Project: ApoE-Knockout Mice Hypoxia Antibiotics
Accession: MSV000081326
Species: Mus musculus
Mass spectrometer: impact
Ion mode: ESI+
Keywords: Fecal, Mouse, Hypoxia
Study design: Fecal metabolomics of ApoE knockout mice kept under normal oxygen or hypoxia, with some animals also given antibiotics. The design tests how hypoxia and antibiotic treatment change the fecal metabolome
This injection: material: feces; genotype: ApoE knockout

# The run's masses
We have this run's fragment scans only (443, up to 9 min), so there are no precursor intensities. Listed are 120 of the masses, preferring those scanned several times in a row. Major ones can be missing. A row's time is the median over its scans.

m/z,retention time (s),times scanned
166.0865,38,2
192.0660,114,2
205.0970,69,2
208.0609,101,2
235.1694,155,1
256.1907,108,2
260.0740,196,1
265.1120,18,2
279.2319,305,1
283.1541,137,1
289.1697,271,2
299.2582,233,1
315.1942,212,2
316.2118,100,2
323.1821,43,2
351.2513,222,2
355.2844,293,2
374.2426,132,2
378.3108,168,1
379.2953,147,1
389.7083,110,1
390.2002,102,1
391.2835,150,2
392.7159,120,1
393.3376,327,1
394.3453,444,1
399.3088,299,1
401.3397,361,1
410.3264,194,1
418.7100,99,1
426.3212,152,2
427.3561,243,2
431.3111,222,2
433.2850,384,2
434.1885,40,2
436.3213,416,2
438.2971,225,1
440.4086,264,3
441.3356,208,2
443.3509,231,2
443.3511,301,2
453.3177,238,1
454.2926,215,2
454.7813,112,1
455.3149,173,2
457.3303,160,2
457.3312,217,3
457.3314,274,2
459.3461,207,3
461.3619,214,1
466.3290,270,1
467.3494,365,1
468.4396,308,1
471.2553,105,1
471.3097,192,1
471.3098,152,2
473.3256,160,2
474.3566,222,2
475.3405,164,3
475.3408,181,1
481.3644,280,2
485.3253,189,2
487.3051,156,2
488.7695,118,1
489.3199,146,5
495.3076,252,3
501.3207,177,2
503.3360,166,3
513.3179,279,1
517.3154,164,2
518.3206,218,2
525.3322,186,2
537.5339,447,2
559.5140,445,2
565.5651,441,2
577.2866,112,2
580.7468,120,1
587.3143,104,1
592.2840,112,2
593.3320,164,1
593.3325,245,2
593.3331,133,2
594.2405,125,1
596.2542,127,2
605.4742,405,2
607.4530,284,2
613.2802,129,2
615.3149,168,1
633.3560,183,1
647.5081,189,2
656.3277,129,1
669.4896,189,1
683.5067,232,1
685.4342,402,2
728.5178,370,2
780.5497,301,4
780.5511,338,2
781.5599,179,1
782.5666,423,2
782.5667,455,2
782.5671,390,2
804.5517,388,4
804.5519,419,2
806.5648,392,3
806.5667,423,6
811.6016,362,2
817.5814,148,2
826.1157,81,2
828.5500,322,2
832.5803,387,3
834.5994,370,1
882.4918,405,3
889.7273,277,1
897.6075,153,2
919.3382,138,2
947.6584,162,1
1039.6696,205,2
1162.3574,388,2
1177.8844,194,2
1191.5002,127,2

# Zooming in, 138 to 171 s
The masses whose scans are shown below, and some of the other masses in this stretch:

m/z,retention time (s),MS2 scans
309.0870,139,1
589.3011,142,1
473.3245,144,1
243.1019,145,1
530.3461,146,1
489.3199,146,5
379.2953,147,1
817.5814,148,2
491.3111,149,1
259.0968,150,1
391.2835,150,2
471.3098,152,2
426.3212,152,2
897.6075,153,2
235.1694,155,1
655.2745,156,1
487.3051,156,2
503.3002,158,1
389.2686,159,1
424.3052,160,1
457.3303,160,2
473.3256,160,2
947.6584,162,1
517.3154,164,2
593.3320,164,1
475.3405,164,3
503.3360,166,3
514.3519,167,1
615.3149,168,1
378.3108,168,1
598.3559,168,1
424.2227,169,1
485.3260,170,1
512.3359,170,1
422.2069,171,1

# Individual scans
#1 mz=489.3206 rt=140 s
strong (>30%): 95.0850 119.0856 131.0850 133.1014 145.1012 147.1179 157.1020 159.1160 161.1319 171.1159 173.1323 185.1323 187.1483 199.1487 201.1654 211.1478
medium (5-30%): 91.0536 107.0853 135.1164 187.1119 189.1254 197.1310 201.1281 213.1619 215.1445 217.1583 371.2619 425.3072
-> Ion C29H45O6+, likely [M+H]+ of C29H44O6; structure open. Confidence 0.78.
Peaks:
- m/z 217.1583 C15H21O+
- m/z 211.1478 C16H19+
- m/z 201.1281 C14H17O+
- m/z 199.1487 C15H19+
- m/z 187.1483 C14H19+
- m/z 187.1119 C13H15O+
- m/z 185.1323 C14H17+
- m/z 173.1323 C13H17+
- m/z 171.1159 C13H15+
- m/z 161.1319 C12H17+
- m/z 159.1160 C12H15+
- m/z 145.1012 C11H13+
- m/z 135.1164 C10H15+
- m/z 133.1014 C10H13+
- m/z 131.0850 C10H11+
- m/z 119.0856 C9H11+
- m/z 107.0853 C8H11+
- m/z 95.0850 C7H11+
- m/z 91.0536 C7H7+
Ranked candidates for C29H44O6 [M+H]+:
- CC1(C)CCC2(C(=O)O)CCC3=C(CCC4C3(C)CCC3C4(C)CC(O)C(O)C3(C)C(=O)O)C2C1 28%
- other 72%

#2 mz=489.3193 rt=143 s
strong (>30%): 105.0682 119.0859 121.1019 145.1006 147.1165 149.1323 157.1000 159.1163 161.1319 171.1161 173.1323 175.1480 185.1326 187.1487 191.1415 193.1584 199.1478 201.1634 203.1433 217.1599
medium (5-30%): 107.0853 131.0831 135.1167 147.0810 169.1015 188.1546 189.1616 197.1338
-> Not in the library, but it fragments like Bridgesigenin A (CC1(CO)CC2C3=CCC4C5(C)CCC(O)C(C)(C)C5CCC4(C)C3(C)C3CC2(CC1O)C(=O)O3) offset by +1.9793 = +O -CH2. So [M+H]+ of C29H44O6. The formula is firmer than the structure.
Peaks:
- m/z 203.1433 C14H19O+
- m/z 201.1634 C15H21+
- m/z 199.1478 C15H19+
- m/z 193.1584 C13H21O+
- m/z 187.1487 C14H19+
- m/z 185.1326 C14H17+
- m/z 175.1480 C13H19+
- m/z 173.1323 C13H17+
- m/z 171.1161 C13H15+
- m/z 169.1015 C13H13+
- m/z 161.1319 C12H17+
- m/z 159.1163 C12H15+
- m/z 149.1323 C11H17+
- m/z 147.1165 C11H15+
- m/z 147.0810 C10H11O+
- m/z 145.1006 C11H13+
- m/z 135.1167 C10H15+
- m/z 121.1019 C9H13+
- m/z 119.0859 C9H11+
- m/z 107.0853 C8H11+

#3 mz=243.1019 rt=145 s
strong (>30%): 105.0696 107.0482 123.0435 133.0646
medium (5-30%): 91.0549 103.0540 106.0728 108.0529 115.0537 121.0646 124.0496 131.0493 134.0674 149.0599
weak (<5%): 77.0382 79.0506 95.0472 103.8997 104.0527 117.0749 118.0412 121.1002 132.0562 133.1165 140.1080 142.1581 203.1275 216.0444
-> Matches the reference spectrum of Equol. Formula C15H14O3, ion [M+H]+, structure c12ccc(O)cc1OCC(c1ccc(O)cc1)C2. Belongs to Phenylpropanoids and polyketides / Isoflavonoids.
Peaks:
- m/z 149.0599 C9H9O2+ (*C1COc2cc(O)ccc2C1)
- m/z 133.0646 C9H9O+
- m/z 131.0493 C9H7O+
- m/z 123.0435 C7H7O2+
- m/z 121.0646 C8H9O+
- m/z 115.0537 C9H7+
- m/z 107.0482 C7H7O+ hydroxybenzyl
- m/z 105.0696 C8H9+
- m/z 103.0540 C8H7+
- m/z 91.0549 C7H7+ benzyl/tropylium

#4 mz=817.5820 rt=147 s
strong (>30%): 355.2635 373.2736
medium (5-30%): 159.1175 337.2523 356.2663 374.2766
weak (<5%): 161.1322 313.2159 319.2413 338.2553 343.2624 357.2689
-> Ion formula C48H81O10+; adduct and structure open. Confidence 1.00. Class: Steroids and steroid derivatives.
Peaks:
- m/z 373.2736 C24H37O3+
- m/z 355.2635 C24H35O2+
- m/z 337.2523 C24H33O+
- m/z 159.1175 C12H15+

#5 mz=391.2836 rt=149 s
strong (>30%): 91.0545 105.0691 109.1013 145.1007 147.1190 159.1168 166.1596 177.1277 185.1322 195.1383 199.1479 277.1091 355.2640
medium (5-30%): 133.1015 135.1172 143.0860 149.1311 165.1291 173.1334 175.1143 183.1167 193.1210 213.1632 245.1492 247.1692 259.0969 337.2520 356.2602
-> Ion formula C24H39O4+; adduct and structure open. Confidence 1.00. Class: Steroids and steroid derivatives.
Peaks:
- m/z 355.2640 C24H35O2+ (loss of 2 H2O)
- m/z 337.2520 C24H33O+ (loss of 3 H2O)
- m/z 247.1692 C16H23O2+
- m/z 213.1632 C16H21+
- m/z 199.1479 C15H19+
- m/z 195.1383 C12H19O2+
- m/z 185.1322 C14H17+
- m/z 183.1167 C14H15+
- m/z 177.1277 C12H17O+
- m/z 159.1168 C12H15+
- m/z 145.1007 C11H13+
- m/z 143.0860 C11H11+
- m/z 135.1172 C10H15+
- m/z 133.1015 C10H13+
- m/z 109.1013 C8H13+
- m/z 105.0691 C8H9+
- m/z 91.0545 C7H7+

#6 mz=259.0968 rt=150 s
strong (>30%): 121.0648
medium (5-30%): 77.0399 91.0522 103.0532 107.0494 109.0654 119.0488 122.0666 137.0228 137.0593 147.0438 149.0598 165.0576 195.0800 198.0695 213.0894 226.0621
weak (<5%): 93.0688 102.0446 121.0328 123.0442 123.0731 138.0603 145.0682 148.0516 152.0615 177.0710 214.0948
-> Ion formula C15H15O4+; adduct and structure open. Confidence 1.00. Class: Stilbenes.
Peaks:
- m/z 226.0621 C14H10O3+•
- m/z 195.0800 C14H11O+ (loss of CH2O2 + H2O)
- m/z 149.0598 C9H9O2+
- m/z 147.0438 C9H7O2+
- m/z 137.0593 C8H9O2+
- m/z 137.0228 C7H5O3+
- m/z 121.0648 C8H9O+
- m/z 119.0488 C8H7O+
- m/z 109.0654 C7H9O+
- m/z 107.0494 C7H7O+
- m/z 103.0532 C8H7+

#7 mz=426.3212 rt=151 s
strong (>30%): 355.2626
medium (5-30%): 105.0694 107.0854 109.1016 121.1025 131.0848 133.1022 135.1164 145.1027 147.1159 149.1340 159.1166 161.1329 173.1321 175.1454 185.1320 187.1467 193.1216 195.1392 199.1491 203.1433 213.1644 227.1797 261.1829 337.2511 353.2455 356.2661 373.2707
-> Level 3: C24H40O5 | [M+NH4]+ | cholic acid or isomer | CC(CCC(=O)O)C1CCC2C3C(O)CC4CC(O)CCC4(C)C3CC(O)C12C. Class: Lipids and lipid-like molecules > Steroids and steroid derivatives.
Peaks:
- m/z 355.2626 C24H35O2+
- m/z 337.2511 C24H33O+
- m/z 227.1797 C17H23+
- m/z 213.1644 C16H21+
- m/z 185.1320 C14H17+
- m/z 173.1321 C13H17+
- m/z 161.1329 C12H17+
- m/z 159.1166 C12H15+
- m/z 147.1159 C11H15+
- m/z 135.1164 C10H15+
- m/z 131.0848 C10H11+
- m/z 109.1016 C8H13+
- m/z 107.0854 C8H11+
- m/z 105.0694 C8H9+

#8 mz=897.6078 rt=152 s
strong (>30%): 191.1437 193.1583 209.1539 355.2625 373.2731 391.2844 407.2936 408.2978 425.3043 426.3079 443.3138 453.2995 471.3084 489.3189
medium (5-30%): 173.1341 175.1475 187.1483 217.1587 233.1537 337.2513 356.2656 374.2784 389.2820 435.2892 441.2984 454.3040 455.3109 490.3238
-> No confident formula. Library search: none.

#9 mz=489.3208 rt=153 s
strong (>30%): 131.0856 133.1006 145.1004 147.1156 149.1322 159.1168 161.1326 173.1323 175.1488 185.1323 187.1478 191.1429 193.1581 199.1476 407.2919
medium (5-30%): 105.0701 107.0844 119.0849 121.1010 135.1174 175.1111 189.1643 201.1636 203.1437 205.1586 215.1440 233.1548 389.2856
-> Ion formula C29H45O6+; adduct and structure open. Confidence 0.99.
Peaks:
- m/z 407.2919 C28H39O2+
- m/z 389.2856 C28H37O+
- m/z 215.1440 C15H19O+
- m/z 205.1586 C14H21O+
- m/z 203.1437 C14H19O+
- m/z 201.1636 C15H21+
- m/z 199.1476 C15H19+
- m/z 193.1581 C13H21O+
- m/z 191.1429 C13H19O+
- m/z 189.1643 C14H21+
- m/z 187.1478 C14H19+
- m/z 185.1323 C14H17+
- m/z 175.1488 C13H19+
- m/z 175.1111 C12H15O+
- m/z 173.1323 C13H17+
- m/z 161.1326 C12H17+
- m/z 159.1168 C12H15+
- m/z 149.1322 C11H17+
- m/z 145.1004 C11H13+
- m/z 135.1174 C10H15+
- m/z 133.1006 C10H13+
- m/z 131.0856 C10H11+
- m/z 121.1010 C9H13+
- m/z 119.0849 C9H11+
- m/z 105.0701 C8H9+

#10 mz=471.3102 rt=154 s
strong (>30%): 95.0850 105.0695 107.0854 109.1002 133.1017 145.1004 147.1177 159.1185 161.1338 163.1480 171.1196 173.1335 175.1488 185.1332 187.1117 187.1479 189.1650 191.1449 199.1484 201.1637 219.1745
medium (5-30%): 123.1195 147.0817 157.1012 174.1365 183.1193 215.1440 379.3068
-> Ion formula C29H43O5+; adduct and structure open. Confidence 1.00.
Peaks:
- m/z 219.1745 C15H23O+
- m/z 201.1637 C15H21+
- m/z 199.1484 C15H19+
- m/z 187.1479 C14H19+
- m/z 187.1117 C13H15O+
- m/z 185.1332 C14H17+
- m/z 175.1488 C13H19+
- m/z 163.1480 C12H19+
- m/z 157.1012 C12H13+
- m/z 145.1004 C11H13+
- m/z 133.1017 C10H13+
- m/z 109.1002 C8H13+
- m/z 107.0854 C8H11+
- m/z 105.0695 C8H9+
- m/z 95.0850 C7H11+

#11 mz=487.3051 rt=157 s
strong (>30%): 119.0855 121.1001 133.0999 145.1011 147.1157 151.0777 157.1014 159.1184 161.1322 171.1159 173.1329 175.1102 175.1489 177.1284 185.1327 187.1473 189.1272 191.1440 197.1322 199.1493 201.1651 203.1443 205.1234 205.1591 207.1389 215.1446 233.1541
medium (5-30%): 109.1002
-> Ion formula C29H43O6+; adduct and structure open. Confidence 0.94.
Peaks:
- m/z 233.1541 C15H21O2+
- m/z 207.1389 C13H19O2+
- m/z 205.1591 C14H21O+
- m/z 197.1322 C15H17+
- m/z 189.1272 C13H17O+
- m/z 187.1473 C14H19+
- m/z 185.1327 C14H17+
- m/z 175.1489 C13H19+
- m/z 173.1329 C13H17+
- m/z 171.1159 C13H15+
- m/z 161.1322 C12H17+
- m/z 157.1014 C12H13+
- m/z 147.1157 C11H15+
- m/z 145.1011 C11H13+
- m/z 121.1001 C9H13+
- m/z 119.0855 C9H11+
- m/z 109.1002 C8H13+

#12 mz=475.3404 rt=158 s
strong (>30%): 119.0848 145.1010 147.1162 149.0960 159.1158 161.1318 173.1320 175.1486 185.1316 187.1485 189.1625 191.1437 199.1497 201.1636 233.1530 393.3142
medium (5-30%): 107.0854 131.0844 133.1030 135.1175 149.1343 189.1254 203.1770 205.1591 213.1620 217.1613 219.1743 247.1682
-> Ion formula C29H47O5+; adduct and structure open. Confidence 1.00. Class: Prenol lipids.
Peaks:
- m/z 393.3142 C28H41O+
- m/z 247.1682 C16H23O2+
- m/z 233.1530 C15H21O2+
- m/z 219.1743 C15H23O+
- m/z 205.1591 C14H21O+
- m/z 201.1636 C15H21+
- m/z 191.1437 C13H19O+
- m/z 187.1485 C14H19+
- m/z 185.1316 C14H17+
- m/z 175.1486 C13H19+
- m/z 173.1320 C13H17+
- m/z 161.1318 C12H17+
- m/z 159.1158 C12H15+
- m/z 149.0960 C10H13O+
- m/z 147.1162 C11H15+
- m/z 145.1010 C11H13+
- m/z 135.1175 C10H15+
- m/z 131.0844 C10H11+
- m/z 119.0848 C9H11+
- m/z 107.0854 C8H11+

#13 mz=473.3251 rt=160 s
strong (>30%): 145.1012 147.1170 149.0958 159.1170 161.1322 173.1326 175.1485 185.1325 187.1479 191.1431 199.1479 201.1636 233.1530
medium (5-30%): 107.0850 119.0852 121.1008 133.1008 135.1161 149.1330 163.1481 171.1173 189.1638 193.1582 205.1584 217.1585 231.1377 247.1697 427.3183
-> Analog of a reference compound (C=C(C)C1CCC2(C(=O)O)CCC3(C)C(CCC4C5(C)CCC(=O)C(C)(C)C5C(O)CC43C)C12); mass difference +1.9793, +O -CH2. That gives C29H44O5 ([M+H]+). Treat the relationship as a lead only.
Peaks:
- m/z 233.1530 C15H21O2+
- m/z 217.1585 C15H21O+
- m/z 205.1584 C14H21O+
- m/z 201.1636 C15H21+
- m/z 199.1479 C15H19+
- m/z 193.1582 C13H21O+
- m/z 191.1431 C13H19O+
- m/z 189.1638 C14H21+
- m/z 187.1479 C14H19+
- m/z 185.1325 C14H17+
- m/z 175.1485 C13H19+
- m/z 173.1326 C13H17+
- m/z 171.1173 C13H15+
- m/z 163.1481 C12H19+
- m/z 161.1322 C12H17+
- m/z 159.1170 C12H15+
- m/z 149.1330 C11H17+
- m/z 149.0958 C10H13O+
- m/z 147.1170 C11H15+
- m/z 145.1012 C11H13+
- m/z 135.1161 C10H15+
- m/z 133.1008 C10H13+
- m/z 121.1008 C9H13+
- m/z 119.0852 C9H11+
- m/z 107.0850 C8H11+

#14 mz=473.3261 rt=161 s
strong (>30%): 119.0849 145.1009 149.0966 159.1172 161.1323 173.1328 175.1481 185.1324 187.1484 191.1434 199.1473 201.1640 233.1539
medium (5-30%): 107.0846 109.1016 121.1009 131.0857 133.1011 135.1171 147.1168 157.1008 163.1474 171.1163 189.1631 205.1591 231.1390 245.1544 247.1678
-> Ion formula C29H45O5+; adduct and structure open. Confidence 1.00.
Peaks:
- m/z 247.1678 C16H23O2+
- m/z 245.1544 C16H21O2+
- m/z 233.1539 C15H21O2+
- m/z 231.1390 C15H19O2+
- m/z 205.1591 C14H21O+
- m/z 201.1640 C15H21+
- m/z 199.1473 C15H19+
- m/z 191.1434 C13H19O+
- m/z 189.1631 C14H21+
- m/z 187.1484 C14H19+
- m/z 185.1324 C14H17+
- m/z 175.1481 C13H19+
- m/z 173.1328 C13H17+
- m/z 171.1163 C13H15+
- m/z 163.1474 C12H19+
- m/z 161.1323 C12H17+
- m/z 159.1172 C12H15+
- m/z 157.1008 C12H13+
- m/z 149.0966 C10H13O+
- m/z 147.1168 C11H15+
- m/z 145.1009 C11H13+
- m/z 135.1171 C10H15+
- m/z 133.1011 C10H13+
- m/z 131.0857 C10H11+
- m/z 121.1009 C9H13+
- m/z 119.0849 C9H11+
- m/z 109.1016 C8H13+
- m/z 107.0846 C8H11+

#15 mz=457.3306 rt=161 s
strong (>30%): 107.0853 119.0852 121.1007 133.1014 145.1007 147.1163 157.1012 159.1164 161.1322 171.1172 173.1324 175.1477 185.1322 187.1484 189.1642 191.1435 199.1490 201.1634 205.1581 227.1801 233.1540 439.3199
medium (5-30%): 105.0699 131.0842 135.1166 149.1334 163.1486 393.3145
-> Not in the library, but it fragments like Bridgesigenin A (CC1(CO)CC2C3=CCC4C5(C)CCC(O)C(C)(C)C5CCC4(C)C3(C)C3CC2(CC1O)C(=O)O3) offset by -30.0106 = -CH2O. Likely C29H44O4, observed as [M+H]+. The link is tentative.
Peaks:
- m/z 393.3145 C28H41O+ (loss of CH2O2 + H2O)
- m/z 233.1540 C15H21O2+
- m/z 227.1801 C17H23+
- m/z 205.1581 C14H21O+
- m/z 201.1634 C15H21+
- m/z 199.1490 C15H19+
- m/z 189.1642 C14H21+
- m/z 187.1484 C14H19+
- m/z 185.1322 C14H17+
- m/z 175.1477 C13H19+
- m/z 173.1324 C13H17+
- m/z 171.1172 C13H15+
- m/z 163.1486 C12H19+
- m/z 161.1322 C12H17+
- m/z 159.1164 C12H15+
- m/z 157.1012 C12H13+
- m/z 147.1163 C11H15+
- m/z 145.1007 C11H13+
- m/z 135.1166 C10H15+
- m/z 133.1014 C10H13+
- m/z 121.1007 C9H13+
- m/z 119.0852 C9H11+
- m/z 107.0853 C8H11+
- m/z 105.0699 C8H9+

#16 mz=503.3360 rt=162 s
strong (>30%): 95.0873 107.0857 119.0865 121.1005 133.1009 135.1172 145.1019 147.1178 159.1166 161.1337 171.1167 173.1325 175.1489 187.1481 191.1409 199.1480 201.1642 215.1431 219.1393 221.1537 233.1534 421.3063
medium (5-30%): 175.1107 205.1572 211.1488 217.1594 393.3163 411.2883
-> Likely ilexgeninA, CC1CCC2(C(=O)O)CCC3(C)C(=CCC4C5(C)CCC(O)C(C)(C(=O)O)C5CCC43C)C2C1(C)O or a close isomer (C30H46O6, [M+H]+). Confidence 0.71. Class: Prenol lipids.
Peaks:
- m/z 411.2883 C27H39O3+ (loss of C3H8O3)
- m/z 393.3163 C28H41O+
- m/z 233.1534 C15H21O2+
- m/z 221.1537 C14H21O2+
- m/z 217.1594 C15H21O+
- m/z 215.1431 C15H19O+
- m/z 211.1488 C16H19+
- m/z 201.1642 C15H21+
- m/z 199.1480 C15H19+
- m/z 187.1481 C14H19+
- m/z 175.1489 C13H19+
- m/z 175.1107 C12H15O+
- m/z 173.1325 C13H17+
- m/z 171.1167 C13H15+
- m/z 159.1166 C12H15+
- m/z 145.1019 C11H13+
- m/z 135.1172 C10H15+
- m/z 133.1009 C10H13+
- m/z 121.1005 C9H13+
- m/z 107.0857 C8H11+
Ranked candidates for C30H46O6 [M+H]+:
- ilexgeninA, CC1CCC2(C(=O)O)CCC3(C)C(=CCC4C5(C)CCC(O)C(C)(C(=O)O)C5CCC43C)C2C1(C)O 11%
- 16-Hydroxygypsogenic acid, CC1(C)CCC2(C(=O)O)C(O)CC3(C)C(=CCC4C5(C)CCC(O)C(C)(C(=O)O)C5CCC43C)C2C1 5%
- other 84%

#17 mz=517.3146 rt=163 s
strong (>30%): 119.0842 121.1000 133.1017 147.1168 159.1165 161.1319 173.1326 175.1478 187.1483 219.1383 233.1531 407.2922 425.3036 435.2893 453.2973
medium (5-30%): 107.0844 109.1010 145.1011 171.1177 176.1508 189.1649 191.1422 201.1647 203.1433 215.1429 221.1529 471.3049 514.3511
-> Ion C30H45O7+, likely [M+H]+ of C30H44O7; structure open. Confidence 0.95. Class: Prenol lipids.
Peaks:
- m/z 453.2973 C29H41O4+ (loss of CH2O2 + H2O)
- m/z 435.2893 C29H39O3+
- m/z 425.3036 C28H41O3+ (loss of C2H4O4)
- m/z 407.2922 C28H39O2+
- m/z 233.1531 C15H21O2+
- m/z 221.1529 C14H21O2+
- m/z 219.1383 C14H19O2+
- m/z 215.1429 C15H19O+
- m/z 203.1433 C14H19O+
- m/z 201.1647 C15H21+
- m/z 191.1422 C13H19O+
- m/z 187.1483 C14H19+
- m/z 175.1478 C13H19+
- m/z 173.1326 C13H17+
- m/z 161.1319 C12H17+
- m/z 159.1165 C12H15+
- m/z 147.1168 C11H15+
- m/z 145.1011 C11H13+
- m/z 133.1017 C10H13+
- m/z 109.1010 C8H13+
- m/z 107.0844 C8H11+

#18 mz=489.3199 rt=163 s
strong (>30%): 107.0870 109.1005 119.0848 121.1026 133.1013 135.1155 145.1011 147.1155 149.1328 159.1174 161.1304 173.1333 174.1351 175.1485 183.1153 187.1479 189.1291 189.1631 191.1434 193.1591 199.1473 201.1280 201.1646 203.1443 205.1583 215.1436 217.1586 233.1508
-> Ion C29H45O6+, likely [M+H]+ of C29H44O6; structure open. Confidence 0.89.
Peaks:
- m/z 217.1586 C15H21O+
- m/z 215.1436 C15H19O+
- m/z 205.1583 C14H21O+
- m/z 201.1646 C15H21+
- m/z 201.1280 C14H17O+
- m/z 199.1473 C15H19+
- m/z 193.1591 C13H21O+
- m/z 191.1434 C13H19O+
- m/z 189.1631 C14H21+
- m/z 187.1479 C14H19+
- m/z 175.1485 C13H19+
- m/z 159.1174 C12H15+
- m/z 149.1328 C11H17+
- m/z 145.1011 C11H13+
- m/z 133.1013 C10H13+
- m/z 119.0848 C9H11+
- m/z 109.1005 C8H13+
Ranked candidates for C29H44O6 [M+H]+:
- CC1(C)CCC2(C(=O)O)CCC3=C(CCC4C3(C)CCC3C4(C)CC(O)C(O)C3(C)C(=O)O)C2C1 15%
- other 85%

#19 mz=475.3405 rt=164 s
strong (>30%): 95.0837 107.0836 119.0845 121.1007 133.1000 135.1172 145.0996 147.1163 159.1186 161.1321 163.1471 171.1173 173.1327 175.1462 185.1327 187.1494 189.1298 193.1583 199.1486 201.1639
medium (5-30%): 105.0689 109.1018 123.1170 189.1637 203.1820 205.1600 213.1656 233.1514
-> Ion C29H47O5+, likely [M+H]+ of C29H46O5; structure open. Confidence 0.90. Class: Prenol lipids.
Peaks:
- m/z 201.1639 C15H21+
- m/z 199.1486 C15H19+
- m/z 193.1583 C13H21O+
- m/z 189.1637 C14H21+
- m/z 185.1327 C14H17+
- m/z 173.1327 C13H17+
- m/z 171.1173 C13H15+
- m/z 163.1471 C12H19+
- m/z 161.1321 C12H17+
- m/z 147.1163 C11H15+
- m/z 135.1172 C10H15+
- m/z 133.1000 C10H13+
- m/z 123.1170 C9H15+
- m/z 121.1007 C9H13+
- m/z 119.0845 C9H11+
- m/z 109.1018 C8H13+
- m/z 105.0689 C8H9+

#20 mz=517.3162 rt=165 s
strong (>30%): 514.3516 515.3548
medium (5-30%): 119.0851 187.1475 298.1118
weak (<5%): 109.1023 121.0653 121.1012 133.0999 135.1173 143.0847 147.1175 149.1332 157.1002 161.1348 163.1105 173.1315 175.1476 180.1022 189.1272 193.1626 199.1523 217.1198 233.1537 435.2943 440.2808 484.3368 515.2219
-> Tentative composition C30H45O7+. Much of the strong signal is not assigned to this ion.

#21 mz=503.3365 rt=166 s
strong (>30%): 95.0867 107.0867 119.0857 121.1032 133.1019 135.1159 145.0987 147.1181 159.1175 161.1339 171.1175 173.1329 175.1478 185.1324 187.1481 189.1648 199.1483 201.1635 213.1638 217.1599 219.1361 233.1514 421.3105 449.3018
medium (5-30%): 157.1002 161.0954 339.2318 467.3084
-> [M+H]+ of C30H46O6; a weak lead is ilexgeninA, CC1CCC2(C(=O)O)CCC3(C)C(=CCC4C5(C)CCC(O)C(C)(C(=O)O)C5CCC43C)C2C1(C)O or something close to it. Confidence 0.53. Class: Prenol lipids.
Peaks:
- m/z 421.3105 C29H41O2+
- m/z 339.2318 C23H31O2+
- m/z 213.1638 C16H21+
- m/z 201.1635 C15H21+
- m/z 199.1483 C15H19+
- m/z 187.1481 C14H19+
- m/z 185.1324 C14H17+
- m/z 175.1478 C13H19+
- m/z 173.1329 C13H17+
- m/z 171.1175 C13H15+
- m/z 161.0954 C11H13O+
- m/z 159.1175 C12H15+
- m/z 157.1002 C12H13+
- m/z 135.1159 C10H15+
- m/z 133.1019 C10H13+
- m/z 119.0857 C9H11+

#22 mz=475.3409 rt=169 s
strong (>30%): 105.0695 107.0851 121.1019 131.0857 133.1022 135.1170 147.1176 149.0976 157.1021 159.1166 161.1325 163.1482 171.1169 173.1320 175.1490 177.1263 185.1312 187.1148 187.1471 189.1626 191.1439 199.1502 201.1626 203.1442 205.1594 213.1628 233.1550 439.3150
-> Ion C29H47O5+, likely [M+H]+ of C29H46O5; structure open. Confidence 0.83.
Peaks:
- m/z 213.1628 C16H21+
- m/z 205.1594 C14H21O+
- m/z 201.1626 C15H21+
- m/z 189.1626 C14H21+
- m/z 187.1471 C14H19+
- m/z 177.1263 C12H17O+
- m/z 173.1320 C13H17+
- m/z 171.1169 C13H15+
- m/z 163.1482 C12H19+
- m/z 161.1325 C12H17+
- m/z 159.1166 C12H15+
- m/z 147.1176 C11H15+
- m/z 135.1170 C10H15+
- m/z 131.0857 C10H11+
- m/z 121.1019 C9H13+
- m/z 107.0851 C8H11+
- m/z 105.0695 C8H9+

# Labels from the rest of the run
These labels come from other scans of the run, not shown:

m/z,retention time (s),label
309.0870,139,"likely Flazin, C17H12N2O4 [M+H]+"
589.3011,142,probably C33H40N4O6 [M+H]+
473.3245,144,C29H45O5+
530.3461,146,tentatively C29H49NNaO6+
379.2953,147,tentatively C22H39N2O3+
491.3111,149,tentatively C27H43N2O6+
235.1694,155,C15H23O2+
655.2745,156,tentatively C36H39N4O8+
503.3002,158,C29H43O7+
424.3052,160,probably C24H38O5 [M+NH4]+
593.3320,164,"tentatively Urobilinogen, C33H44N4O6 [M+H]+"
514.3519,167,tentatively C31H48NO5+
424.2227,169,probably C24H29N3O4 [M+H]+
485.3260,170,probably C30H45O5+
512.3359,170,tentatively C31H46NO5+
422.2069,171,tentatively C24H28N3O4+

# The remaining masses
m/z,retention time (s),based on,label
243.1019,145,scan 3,"putatively Equol, C15H14O3 [M+H]+"
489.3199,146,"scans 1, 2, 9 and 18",probably C29H44O6 [M+H]+
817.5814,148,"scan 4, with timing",probably [2M+H]+ of the molecule that gives 426.3212 (tentatively cholic acid or an isomer)
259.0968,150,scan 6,C15H15O4+
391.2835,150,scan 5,C24H39O4+
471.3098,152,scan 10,C29H43O5+
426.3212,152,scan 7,"tentatively cholic acid or an isomer, C24H40O5 [M+NH4]+"
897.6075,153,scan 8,no label
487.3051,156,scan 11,C29H43O6+
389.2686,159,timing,probably [M+H-H2O]+ of the molecule that gives 424.3052 (C24H38O5)
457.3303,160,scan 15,probably C29H44O4 [M+H]+
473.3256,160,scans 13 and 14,probably C29H44O5 [M+H]+
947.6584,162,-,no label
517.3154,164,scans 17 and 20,probably C30H44O7 [M+H]+
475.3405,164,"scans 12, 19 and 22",probably C29H46O5 [M+H]+
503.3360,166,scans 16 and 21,"likely ilexgeninA or an isomer, C30H46O6 [M+H]+"
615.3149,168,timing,probably [M+Na]+ of the molecule that gives 593.3320 (tentatively Urobilinogen)
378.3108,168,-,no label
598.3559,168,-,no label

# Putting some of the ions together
- At 152 s, 2 masses probably come from one molecule, tentatively cholic acid or an isomer (C24H40O5): 426.3212 [M+NH4]+ and 817.5814 [2M+H]+.
- At 160 s, 2 masses probably come from one molecule, C24H38O5: 424.3052 [M+NH4]+ and 389.2686 [M+H-H2O]+.
- At 164 s, 2 masses probably come from one molecule, tentatively Urobilinogen (C33H44N4O6): 593.3320 [M+H]+ and 615.3149 [M+Na]+.